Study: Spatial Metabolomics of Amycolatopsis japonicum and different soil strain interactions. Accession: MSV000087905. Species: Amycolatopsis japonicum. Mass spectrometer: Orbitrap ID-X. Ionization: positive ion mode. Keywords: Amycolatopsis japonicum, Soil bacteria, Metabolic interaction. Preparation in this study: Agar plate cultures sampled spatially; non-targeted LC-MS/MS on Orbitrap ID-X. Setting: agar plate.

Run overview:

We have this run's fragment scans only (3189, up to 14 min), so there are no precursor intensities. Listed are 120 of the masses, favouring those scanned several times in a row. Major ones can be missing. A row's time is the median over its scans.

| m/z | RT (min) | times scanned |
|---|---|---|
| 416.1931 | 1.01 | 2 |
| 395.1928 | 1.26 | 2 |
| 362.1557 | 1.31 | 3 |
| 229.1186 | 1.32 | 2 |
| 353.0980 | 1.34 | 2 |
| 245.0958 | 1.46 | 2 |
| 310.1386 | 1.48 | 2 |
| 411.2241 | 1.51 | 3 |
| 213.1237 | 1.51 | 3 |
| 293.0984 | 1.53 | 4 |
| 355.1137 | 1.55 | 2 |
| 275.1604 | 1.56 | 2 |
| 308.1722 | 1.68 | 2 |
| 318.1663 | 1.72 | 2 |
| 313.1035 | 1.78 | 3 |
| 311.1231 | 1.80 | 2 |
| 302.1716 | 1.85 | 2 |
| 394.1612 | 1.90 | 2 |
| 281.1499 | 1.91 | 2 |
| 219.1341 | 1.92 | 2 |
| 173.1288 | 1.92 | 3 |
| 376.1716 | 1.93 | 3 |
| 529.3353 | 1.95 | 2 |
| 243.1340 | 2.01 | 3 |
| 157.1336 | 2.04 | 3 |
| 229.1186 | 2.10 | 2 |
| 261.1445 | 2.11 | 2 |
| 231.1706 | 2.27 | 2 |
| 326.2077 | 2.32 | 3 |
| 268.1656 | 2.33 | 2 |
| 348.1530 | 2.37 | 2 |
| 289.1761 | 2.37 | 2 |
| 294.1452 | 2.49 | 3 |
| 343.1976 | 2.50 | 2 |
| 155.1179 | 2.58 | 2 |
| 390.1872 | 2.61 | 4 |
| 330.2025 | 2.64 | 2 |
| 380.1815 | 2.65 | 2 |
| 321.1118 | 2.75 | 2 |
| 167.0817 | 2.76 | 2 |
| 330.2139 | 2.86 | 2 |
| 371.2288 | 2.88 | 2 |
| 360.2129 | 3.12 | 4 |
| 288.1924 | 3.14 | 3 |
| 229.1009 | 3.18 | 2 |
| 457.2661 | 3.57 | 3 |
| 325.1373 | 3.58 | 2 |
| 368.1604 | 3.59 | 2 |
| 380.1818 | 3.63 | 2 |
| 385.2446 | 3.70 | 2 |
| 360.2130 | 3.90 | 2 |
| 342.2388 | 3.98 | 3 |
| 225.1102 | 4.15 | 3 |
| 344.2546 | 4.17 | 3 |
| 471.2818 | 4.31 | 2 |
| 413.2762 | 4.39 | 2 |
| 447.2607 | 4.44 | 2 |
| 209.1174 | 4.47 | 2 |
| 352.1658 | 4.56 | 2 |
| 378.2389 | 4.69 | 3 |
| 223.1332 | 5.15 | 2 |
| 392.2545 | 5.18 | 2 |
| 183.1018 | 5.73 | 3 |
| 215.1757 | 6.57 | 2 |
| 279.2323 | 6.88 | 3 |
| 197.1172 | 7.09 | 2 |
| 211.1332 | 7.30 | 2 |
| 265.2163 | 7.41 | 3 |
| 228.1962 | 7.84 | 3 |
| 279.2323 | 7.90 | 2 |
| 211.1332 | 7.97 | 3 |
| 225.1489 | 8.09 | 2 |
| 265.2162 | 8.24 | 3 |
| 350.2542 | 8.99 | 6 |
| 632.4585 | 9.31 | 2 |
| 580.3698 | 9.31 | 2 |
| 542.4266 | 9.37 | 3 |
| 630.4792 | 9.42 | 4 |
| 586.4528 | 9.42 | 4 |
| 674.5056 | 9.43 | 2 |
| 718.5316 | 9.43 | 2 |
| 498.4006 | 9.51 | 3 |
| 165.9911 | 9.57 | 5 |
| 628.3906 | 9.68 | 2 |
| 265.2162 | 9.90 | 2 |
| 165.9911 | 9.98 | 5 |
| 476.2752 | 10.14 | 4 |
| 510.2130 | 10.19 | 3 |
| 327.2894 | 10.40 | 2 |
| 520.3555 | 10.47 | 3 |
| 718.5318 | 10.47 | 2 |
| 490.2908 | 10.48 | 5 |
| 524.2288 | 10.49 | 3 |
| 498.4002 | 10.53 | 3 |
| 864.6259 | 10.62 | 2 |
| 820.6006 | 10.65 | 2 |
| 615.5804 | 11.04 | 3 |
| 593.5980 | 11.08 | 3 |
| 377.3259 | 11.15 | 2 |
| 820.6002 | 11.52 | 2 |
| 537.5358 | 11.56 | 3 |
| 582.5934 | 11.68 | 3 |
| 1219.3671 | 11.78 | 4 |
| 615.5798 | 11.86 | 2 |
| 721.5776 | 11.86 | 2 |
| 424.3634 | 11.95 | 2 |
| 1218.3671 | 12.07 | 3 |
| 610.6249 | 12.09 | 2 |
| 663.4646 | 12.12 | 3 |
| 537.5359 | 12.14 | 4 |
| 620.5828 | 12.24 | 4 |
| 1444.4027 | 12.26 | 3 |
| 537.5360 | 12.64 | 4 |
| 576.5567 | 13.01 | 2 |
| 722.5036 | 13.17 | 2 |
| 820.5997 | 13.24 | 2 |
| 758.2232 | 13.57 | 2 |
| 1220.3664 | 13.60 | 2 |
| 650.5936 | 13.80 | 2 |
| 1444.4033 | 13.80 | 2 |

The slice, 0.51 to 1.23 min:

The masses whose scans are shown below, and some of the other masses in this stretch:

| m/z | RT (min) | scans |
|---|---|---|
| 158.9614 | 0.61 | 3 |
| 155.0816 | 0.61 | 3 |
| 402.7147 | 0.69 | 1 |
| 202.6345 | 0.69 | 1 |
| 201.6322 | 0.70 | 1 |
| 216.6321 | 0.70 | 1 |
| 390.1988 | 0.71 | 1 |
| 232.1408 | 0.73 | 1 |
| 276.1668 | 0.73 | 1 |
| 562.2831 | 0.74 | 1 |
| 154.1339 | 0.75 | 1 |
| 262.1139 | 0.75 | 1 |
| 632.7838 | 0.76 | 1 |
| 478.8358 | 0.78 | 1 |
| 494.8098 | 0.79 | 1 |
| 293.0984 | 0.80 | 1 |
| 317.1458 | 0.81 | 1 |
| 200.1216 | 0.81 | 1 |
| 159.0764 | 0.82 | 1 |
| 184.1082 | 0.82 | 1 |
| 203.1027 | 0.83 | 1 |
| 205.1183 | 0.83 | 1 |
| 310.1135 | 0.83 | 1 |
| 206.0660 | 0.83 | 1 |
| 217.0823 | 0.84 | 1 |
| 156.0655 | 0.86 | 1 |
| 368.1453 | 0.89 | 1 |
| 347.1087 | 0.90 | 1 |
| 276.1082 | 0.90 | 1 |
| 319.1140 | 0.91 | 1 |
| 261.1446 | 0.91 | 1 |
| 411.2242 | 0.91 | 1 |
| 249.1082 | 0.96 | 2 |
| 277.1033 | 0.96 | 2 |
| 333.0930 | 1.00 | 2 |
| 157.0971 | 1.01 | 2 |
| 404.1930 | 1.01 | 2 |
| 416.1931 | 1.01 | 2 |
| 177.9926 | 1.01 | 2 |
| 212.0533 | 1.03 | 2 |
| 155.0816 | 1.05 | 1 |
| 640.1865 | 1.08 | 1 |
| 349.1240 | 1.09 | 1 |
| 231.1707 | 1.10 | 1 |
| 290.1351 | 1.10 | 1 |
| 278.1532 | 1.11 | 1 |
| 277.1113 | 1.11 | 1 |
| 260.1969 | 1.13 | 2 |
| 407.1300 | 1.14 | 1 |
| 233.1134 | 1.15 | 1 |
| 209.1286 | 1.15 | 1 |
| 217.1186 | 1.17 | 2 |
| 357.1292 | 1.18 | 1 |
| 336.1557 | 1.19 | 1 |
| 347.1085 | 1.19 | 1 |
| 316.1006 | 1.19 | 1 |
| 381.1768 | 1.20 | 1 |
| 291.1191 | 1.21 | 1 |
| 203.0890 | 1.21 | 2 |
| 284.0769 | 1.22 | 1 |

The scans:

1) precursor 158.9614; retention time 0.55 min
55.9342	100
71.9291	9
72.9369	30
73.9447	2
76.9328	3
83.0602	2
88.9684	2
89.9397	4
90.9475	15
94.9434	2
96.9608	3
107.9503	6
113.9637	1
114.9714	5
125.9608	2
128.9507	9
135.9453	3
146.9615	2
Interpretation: Reads as salt cluster ion.

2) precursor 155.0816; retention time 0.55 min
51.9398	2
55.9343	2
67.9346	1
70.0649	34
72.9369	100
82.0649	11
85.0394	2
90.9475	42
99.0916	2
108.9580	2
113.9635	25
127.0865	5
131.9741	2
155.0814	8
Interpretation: Tentative composition C7H11N2O2+. Some main peaks are unassigned, so the spectrum may be mixed.

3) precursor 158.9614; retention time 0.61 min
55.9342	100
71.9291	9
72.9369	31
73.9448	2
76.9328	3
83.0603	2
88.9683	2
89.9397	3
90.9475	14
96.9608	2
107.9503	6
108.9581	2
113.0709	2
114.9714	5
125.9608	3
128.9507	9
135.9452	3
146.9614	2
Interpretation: Reads as salt cluster ion.

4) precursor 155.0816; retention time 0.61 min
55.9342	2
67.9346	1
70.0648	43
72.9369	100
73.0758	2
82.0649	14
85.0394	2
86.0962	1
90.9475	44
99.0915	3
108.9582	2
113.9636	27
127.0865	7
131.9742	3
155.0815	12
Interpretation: Tentative composition C7H11N2O2+. Some main peaks are unassigned, so the spectrum may be mixed.

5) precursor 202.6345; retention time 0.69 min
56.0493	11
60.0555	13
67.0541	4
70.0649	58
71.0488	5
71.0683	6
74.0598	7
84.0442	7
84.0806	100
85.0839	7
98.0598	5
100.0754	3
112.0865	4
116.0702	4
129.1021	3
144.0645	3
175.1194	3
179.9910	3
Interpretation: Formula: undetermined. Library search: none.

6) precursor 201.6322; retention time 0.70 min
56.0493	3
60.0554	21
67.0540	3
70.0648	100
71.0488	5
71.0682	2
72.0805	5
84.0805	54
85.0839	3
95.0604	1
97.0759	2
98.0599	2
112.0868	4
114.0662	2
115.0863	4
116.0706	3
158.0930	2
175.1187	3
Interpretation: Formula: undetermined. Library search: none.

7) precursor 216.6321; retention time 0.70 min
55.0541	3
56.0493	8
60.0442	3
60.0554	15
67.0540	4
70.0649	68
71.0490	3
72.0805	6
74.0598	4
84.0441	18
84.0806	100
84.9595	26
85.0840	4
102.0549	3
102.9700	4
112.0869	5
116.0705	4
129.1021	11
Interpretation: Formula: undetermined. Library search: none.

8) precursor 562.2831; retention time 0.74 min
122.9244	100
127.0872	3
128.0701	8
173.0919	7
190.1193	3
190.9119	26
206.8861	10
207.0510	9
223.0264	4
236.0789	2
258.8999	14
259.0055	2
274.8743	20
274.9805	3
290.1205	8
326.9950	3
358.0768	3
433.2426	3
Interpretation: Fragments with one fitting formula: 173.0919 C7H13N2O3+, 128.0701 C6H10NO2+. Formula: undetermined. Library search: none.

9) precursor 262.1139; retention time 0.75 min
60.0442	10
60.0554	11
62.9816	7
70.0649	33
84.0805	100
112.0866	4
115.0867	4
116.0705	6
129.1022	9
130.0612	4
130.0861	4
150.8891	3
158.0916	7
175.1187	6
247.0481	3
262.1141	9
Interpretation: Fragments with one fitting formula: 60.0442 C2H6NO+. Formula: undetermined. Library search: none.

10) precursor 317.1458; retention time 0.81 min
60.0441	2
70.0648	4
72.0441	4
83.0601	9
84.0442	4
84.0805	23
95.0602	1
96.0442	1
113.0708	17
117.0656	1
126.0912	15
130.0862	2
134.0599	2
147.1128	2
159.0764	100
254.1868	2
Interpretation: Tentative composition C12H21N4O6+.
Peak assignments: 159.0764 C6H11N2O3+; 126.0912 C7H12NO+; 113.0708 C5H9N2O+; 84.0805 C5H10N+; 84.0442 C4H6NO+; 83.0601 C4H7N2+

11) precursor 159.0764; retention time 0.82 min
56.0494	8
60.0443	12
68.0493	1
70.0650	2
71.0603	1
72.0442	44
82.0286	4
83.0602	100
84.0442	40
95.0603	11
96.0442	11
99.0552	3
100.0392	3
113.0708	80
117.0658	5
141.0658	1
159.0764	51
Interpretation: Neutral formula C6H10N2O3 ([M+H]+); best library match 5-hydroxyectoine, SMILES CC1=NC(C(=O)O)C(O)CN1. Belongs to Organic acids and derivatives > Carboxylic acids and derivatives.
Peak assignments: 159.0764 C6H11N2O3+ (precursor); 141.0658 C6H9N2O2+ (loss of H2O); 117.0658 C4H9N2O2+ (loss of C2H2O); 113.0708 C5H9N2O+ (loss of CH2O2); 100.0392 C4H6NO2+ (loss of C2H5NO); 99.0552 C4H7N2O+ (loss of C2H4O2); 96.0442 C5H6NO+ (loss of CH5NO2); 95.0603 C5H7N2+ (loss of CH2O2 + H2O); 84.0442 C4H6NO+ (loss of C2H5NO2); 83.0602 C4H7N2+ (loss of C2H4O3); 72.0442 C3H6NO+ (loss of C3H5NO2); 60.0443 C2H6NO+ (loss of C4H5NO2); 56.0494 C3H6N+

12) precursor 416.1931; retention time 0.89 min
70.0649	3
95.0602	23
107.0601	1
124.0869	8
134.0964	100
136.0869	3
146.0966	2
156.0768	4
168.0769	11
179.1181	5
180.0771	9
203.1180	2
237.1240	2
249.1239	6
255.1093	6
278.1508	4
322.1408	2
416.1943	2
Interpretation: Tentative composition C20H26N5O5+.
Peak assignments: 416.1943 C20H26N5O5+ (precursor); 255.1093 C10H15N4O4+; 249.1239 C13H17N2O3+; 180.0771 C8H10N3O2+; 179.1181 C10H15N2O+; 168.0769 C7H10N3O2+; 156.0768 C6H10N3O2+; 134.0964 C9H12N+; 124.0869 C6H10N3+; 95.0602 C5H7N2+

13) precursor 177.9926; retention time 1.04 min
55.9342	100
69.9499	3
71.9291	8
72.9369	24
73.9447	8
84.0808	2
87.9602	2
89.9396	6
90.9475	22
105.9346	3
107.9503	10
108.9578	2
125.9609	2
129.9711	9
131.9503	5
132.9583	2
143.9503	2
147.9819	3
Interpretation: Reads as inorganic or metal-containing ion.

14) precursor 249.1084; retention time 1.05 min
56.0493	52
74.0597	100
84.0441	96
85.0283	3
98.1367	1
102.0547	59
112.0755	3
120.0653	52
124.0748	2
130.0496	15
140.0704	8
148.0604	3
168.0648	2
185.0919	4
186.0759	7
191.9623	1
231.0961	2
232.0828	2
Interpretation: Likely gamma-glutamylthreonine, CC(O)C(NC(=O)CCC(N)C(=O)O)C(=O)O (C9H16N2O6, [M+H]+). Likely class: Carboxylic acids and derivatives.
Chance of each structure for C9H16N2O6 [M+H]+: gamma-glutamylthreonine, CC(O)C(NC(=O)CCC(N)C(=O)O)C(=O)O: 77%; other: 23%
Peak assignments: 186.0759 C8H12NO4+ (loss of CH5NO2); 140.0704 C7H10NO2+; 130.0496 C5H8NO3+ from *C(=O)CCC(N)C(=O)O; 120.0653 C4H10NO3+ from *NC(C(=O)O)C(C)O; 102.0547 C4H8NO2+ from *CCC(N)C(=O)O; 84.0441 C4H6NO+; 74.0597 C3H8NO+; 56.0493 C3H6N+

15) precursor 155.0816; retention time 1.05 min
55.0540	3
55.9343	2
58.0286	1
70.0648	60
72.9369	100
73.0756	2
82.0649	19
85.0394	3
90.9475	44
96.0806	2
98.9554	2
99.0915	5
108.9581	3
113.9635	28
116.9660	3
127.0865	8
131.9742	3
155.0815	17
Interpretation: Tentative composition C7H11N2O2+. Some main peaks are unassigned, so the spectrum may be mixed.

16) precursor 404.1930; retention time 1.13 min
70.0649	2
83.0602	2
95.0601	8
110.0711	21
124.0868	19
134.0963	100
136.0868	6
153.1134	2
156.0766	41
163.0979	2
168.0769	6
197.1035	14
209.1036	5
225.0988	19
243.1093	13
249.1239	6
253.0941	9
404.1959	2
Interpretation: Tentatively CNC(Cc1ccccc1)C(=O)NC(CNC(Cc1c[nH]cn1)C(=O)O)C(=O)O or a related isomer (C19H25N5O5, [M+H]+). Likely class: Carboxylic acids and derivatives.
Peak assignments: 404.1959 C19H26N5O5+ (precursor); 249.1239 C13H17N2O3+; 243.1093 C9H15N4O4+; 225.0988 C9H13N4O3+; 209.1036 C9H13N4O2+; 197.1035 C8H13N4O2+; 168.0769 C7H10N3O2+; 156.0766 C6H10N3O2+; 136.0868 C7H10N3+; 134.0963 C9H12N+; 124.0868 C6H10N3+; 110.0711 C5H8N3+; 95.0601 C5H7N2+

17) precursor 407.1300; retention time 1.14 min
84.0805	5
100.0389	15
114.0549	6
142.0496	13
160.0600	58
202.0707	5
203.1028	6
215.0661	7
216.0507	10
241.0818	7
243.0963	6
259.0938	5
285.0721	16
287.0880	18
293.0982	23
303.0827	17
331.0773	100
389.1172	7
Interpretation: Best formula C15H22N2O11 as [M+H]+; not identified further.
Peak assignments: 331.0773 C12H15N2O9+ (loss of C3H8O2); 303.0827 C11H15N2O8+; 293.0982 C10H17N2O8+; 287.0880 C11H15N2O7+; 285.0721 C11H13N2O7+; 243.0963 C10H15N2O5+; 241.0818 C10H13N2O5+; 216.0507 C8H10NO6+; 215.0661 C8H11N2O5+; 203.1028 C8H15N2O4+; 202.0707 C8H12NO5+; 160.0600 C6H10NO4+; 142.0496 C6H8NO3+; 114.0549 C5H8NO2+; 100.0389 C4H6NO2+; 84.0805 C5H10N+

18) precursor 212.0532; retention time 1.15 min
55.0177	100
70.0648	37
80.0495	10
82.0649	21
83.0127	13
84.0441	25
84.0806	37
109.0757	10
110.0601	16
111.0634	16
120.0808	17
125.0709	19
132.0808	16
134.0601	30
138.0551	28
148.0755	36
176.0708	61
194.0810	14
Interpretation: Likely N-acetyl-dl-glutamic acid, CC(=O)NC(CCC(=O)O)C(=O)O (C7H11NO5, [M+Na]+). Likely class: Carboxylic acids and derivatives. This ion alone may not settle the call.
Peak assignments: 138.0551 C7H8NO2+; 110.0601 C6H8NO+; 84.0806 C5H10N+; 84.0441 C4H6NO+; 83.0127 C4H3O2+; 82.0649 C5H8N+; 80.0495 C5H6N+; 70.0648 C4H8N+; 55.0177 C3H3O+

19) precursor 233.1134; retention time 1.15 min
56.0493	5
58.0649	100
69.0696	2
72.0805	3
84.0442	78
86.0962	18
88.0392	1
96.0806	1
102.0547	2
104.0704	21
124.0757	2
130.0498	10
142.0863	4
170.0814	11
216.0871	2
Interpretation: Likely gamma-Glutamyl-2-aminobutyric acid, CCC(NC(=O)CCC(N)C(=O)O)C(=O)O (C9H16N2O5, [M+H]+). Likely class: Carboxylic acids and derivatives.
Chance of each structure for C9H16N2O5 [M+H]+: gamma-Glutamyl-2-aminobutyric acid, CCC(NC(=O)CCC(N)C(=O)O)C(=O)O: 83%; other: 17%
Peak assignments: 170.0814 C8H12NO3+ (loss of CH5NO2); 142.0863 C7H12NO2+ (loss of C2H5NO3); 130.0498 C5H8NO3+; 104.0704 C4H10NO2+; 86.0962 C5H12N+; 84.0442 C4H6NO+; 58.0649 C3H8N+; 56.0493 C3H6N+

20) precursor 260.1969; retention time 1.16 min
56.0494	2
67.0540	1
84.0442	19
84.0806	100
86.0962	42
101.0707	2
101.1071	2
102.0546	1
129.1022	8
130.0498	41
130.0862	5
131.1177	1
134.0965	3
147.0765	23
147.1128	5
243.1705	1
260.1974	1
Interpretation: Likely formula C12H25N3O3 ([M+H]+, ion C12H26N3O3+). Likely class: Carboxylic acids and derivatives.
Chance of each structure for C12H25N3O3 [M+H]+: Lysyl-Isoleucine, CCC(C)C(NC(=O)C(N)CCCCN)C(=O)O: 9%; isoleucyl-lysine, CCC(C)C(N)C(=O)NC(CCCCN)C(=O)O: 5%; H-Lys-Leu-OH, CC(C)CC(NC(=O)C(N)CCCCN)C(=O)O: 5%; 6-amino-2-(2-aminohexanoylamino)hexanoic acid, CCCCC(N)C(=O)NC(CCCCN)C(=O)O: 3%; other: 78%
Peak assignments: 260.1974 C12H26N3O3+ (precursor); 147.1128 C6H15N2O2+; 147.0765 C5H11N2O3+; 130.0862 C6H12NO2+; 130.0498 C5H8NO3+; 129.1022 C6H13N2O+; 86.0962 C5H12N+; 84.0806 C5H10N+; 84.0442 C4H6NO+

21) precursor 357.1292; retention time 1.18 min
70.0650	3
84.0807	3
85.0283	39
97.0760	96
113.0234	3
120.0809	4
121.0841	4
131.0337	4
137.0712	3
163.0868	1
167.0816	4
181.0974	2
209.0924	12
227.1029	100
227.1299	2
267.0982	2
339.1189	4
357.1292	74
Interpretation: Ion C15H21N2O8+; neutral C15H20N2O8, RDBE 7; structure open.
Peak assignments: 357.1292 C15H21N2O8+ (precursor); 227.1029 C10H15N2O4+; 209.0924 C10H13N2O3+; 120.0809 C8H10N+; 97.0760 C5H9N2+; 85.0283 C4H5O2+

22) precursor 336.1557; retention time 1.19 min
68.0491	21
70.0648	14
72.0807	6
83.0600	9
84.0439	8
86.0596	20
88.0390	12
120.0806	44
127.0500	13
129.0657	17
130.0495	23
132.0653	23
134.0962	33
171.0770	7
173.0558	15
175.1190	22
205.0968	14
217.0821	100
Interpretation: Likely formula C16H21N3O5 ([M+H]+, ion C16H22N3O5+).
Peak assignments: 217.0821 C8H13N2O5+; 205.0968 C11H13N2O2+; 173.0558 C6H9N2O4+; 171.0770 C7H11N2O3+; 134.0962 C9H12N+; 132.0653 C5H10NO3+; 130.0495 C5H8NO3+; 129.0657 C5H9N2O2+; 127.0500 C5H7N2O2+; 120.0806 C8H10N+; 88.0390 C3H6NO2+; 86.0596 C4H8NO+; 84.0439 C4H6NO+; 83.0600 C4H7N2+; 72.0807 C4H10N+; 70.0648 C4H8N+; 68.0491 C4H6N+

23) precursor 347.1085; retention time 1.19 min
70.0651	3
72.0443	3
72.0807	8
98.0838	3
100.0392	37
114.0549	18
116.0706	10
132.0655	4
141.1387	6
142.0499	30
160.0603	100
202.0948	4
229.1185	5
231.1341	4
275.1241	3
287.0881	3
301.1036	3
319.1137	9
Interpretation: Tentative composition C13H19N2O9+.
Peak assignments: 319.1137 C12H19N2O8+ (loss of CO); 229.1185 C10H17N2O4+; 160.0603 C6H10NO4+; 142.0499 C6H8NO3+; 132.0655 C5H10NO3+; 116.0706 C5H10NO2+; 114.0549 C5H8NO2+; 100.0392 C4H6NO2+; 72.0807 C4H10N+

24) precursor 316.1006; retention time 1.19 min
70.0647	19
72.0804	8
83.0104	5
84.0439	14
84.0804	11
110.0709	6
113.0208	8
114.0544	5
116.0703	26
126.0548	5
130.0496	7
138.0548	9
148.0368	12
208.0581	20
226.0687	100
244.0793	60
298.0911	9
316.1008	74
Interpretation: Formula C11H19NO8, ion [M+Na]+. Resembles N-Acetylmuramic Acid (CC(=O)NC1C(O)OC(CO)C(O)C1OC(C)C(=O)O) but not peak for peak; possibly an isomer. Class: Organic oxygen compounds > Organooxygen compounds.
Peak assignments: 316.1008 C11H19NNaO8+ (precursor); 244.0793 C8H15NNaO6+ (loss of C3H4O2); 226.0687 C8H13NNaO5+ (loss of C3H6O3); 208.0581 C8H11NNaO4+; 148.0368 C6H7NNaO2+; 138.0548 C7H8NO2+; 126.0548 C6H8NO2+; 113.0208 C3H6NaO3+; 84.0439 C4H6NO+; 83.0104 C2H4NaO2+

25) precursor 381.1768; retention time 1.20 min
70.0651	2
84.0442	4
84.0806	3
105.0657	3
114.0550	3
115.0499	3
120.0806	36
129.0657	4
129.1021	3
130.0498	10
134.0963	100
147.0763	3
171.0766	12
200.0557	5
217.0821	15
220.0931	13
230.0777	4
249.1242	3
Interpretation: Likely formula C17H24N4O6 ([M+H]+, ion C17H25N4O6+).
Peak assignments: 220.0931 C7H14N3O5+; 217.0821 C8H13N2O5+; 200.0557 C8H10NO5+; 171.0766 C7H11N2O3+; 134.0963 C9H12N+; 130.0498 C5H8NO3+; 129.0657 C5H9N2O2+; 120.0806 C8H10N+

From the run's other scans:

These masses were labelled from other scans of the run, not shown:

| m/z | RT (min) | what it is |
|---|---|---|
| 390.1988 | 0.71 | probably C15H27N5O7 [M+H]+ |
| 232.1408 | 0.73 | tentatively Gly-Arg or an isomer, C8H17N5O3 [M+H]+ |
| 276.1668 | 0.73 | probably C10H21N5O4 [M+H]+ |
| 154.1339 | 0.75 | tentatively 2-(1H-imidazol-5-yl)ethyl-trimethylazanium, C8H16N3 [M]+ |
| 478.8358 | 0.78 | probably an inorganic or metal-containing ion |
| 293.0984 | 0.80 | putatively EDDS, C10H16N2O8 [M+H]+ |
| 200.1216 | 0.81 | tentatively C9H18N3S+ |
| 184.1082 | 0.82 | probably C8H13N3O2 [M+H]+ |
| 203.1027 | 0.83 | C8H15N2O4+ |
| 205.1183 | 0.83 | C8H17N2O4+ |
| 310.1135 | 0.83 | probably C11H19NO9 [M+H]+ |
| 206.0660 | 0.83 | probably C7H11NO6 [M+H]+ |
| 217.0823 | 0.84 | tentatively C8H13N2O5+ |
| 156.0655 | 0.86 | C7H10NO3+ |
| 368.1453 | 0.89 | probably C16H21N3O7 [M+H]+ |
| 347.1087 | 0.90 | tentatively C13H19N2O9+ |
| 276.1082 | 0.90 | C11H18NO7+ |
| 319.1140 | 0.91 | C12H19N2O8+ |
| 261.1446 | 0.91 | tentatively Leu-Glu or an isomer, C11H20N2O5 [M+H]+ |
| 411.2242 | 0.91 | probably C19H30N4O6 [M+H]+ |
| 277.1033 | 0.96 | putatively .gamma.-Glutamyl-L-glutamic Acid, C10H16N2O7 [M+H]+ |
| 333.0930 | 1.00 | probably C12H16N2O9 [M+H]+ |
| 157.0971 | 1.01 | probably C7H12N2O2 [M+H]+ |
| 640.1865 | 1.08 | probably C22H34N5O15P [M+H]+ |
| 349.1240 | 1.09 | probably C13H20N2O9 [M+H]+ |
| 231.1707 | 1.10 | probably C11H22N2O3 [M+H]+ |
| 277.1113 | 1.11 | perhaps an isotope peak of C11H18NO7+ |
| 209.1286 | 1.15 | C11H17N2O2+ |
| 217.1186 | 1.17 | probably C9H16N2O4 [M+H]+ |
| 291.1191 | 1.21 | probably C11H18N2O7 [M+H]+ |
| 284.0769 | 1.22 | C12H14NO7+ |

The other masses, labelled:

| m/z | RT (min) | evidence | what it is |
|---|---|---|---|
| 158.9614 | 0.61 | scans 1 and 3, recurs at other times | probably a salt cluster ion (perhaps background, or a peak's tail) |
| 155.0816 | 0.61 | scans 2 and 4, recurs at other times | tentatively C7H11N2O2+ (the spectrum may be mixed) (perhaps background, or a peak's tail) |
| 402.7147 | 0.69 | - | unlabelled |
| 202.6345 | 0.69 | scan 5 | unlabelled |
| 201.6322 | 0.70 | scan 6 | unlabelled |
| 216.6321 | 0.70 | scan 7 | unlabelled |
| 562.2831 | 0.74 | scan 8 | unlabelled |
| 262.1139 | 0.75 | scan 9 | unlabelled |
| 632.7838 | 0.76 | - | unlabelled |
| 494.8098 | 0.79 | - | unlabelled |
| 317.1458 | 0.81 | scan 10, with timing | probably [2M+H]+ of the molecule that gives 159.0764 (putatively 5-hydroxyectoine) |
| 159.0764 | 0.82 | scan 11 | putatively 5-hydroxyectoine, C6H10N2O3 [M+H]+ |
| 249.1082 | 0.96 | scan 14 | likely gamma-glutamylthreonine, C9H16N2O6 [M+H]+ |
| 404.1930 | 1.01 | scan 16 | tentatively CNC(Cc1ccccc1)C(=O)NC(CNC(Cc1c[nH]cn1)C(=O)O)C(=O)O or an isomer, C19H25N5O5 [M+H]+ |
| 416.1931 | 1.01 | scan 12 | tentatively C20H26N5O5+ |
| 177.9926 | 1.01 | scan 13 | probably an inorganic or metal-containing ion |
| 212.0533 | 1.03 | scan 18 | likely N-acetyl-dl-glutamic acid, C7H11NO5 [M+Na]+ |
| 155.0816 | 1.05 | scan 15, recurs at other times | tentatively C7H11N2O2+ (the spectrum may be mixed) (perhaps background, or a peak's tail) |
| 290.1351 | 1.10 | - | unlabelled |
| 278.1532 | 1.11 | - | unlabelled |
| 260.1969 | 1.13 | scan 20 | probably C12H25N3O3 [M+H]+ |
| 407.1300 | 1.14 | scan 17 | probably C15H22N2O11 [M+H]+ |
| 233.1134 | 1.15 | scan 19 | likely gamma-Glutamyl-2-aminobutyric acid, C9H16N2O5 [M+H]+ |
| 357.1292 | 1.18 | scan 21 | C15H21N2O8+ |
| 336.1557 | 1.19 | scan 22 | probably C16H21N3O5 [M+H]+ |
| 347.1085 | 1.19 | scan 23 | tentatively C13H19N2O9+ |
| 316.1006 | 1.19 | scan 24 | tentatively N-Acetylmuramic Acid or an isomer, C11H19NO8 [M+Na]+ |
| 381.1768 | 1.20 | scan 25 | probably C17H24N4O6 [M+H]+ |
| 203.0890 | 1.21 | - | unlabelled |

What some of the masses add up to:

- At 0.82 min, 2 masses probably come from one molecule, putatively 5-hydroxyectoine (C6H10N2O3): 159.0764 [M+H]+ and 317.1458 [2M+H]+.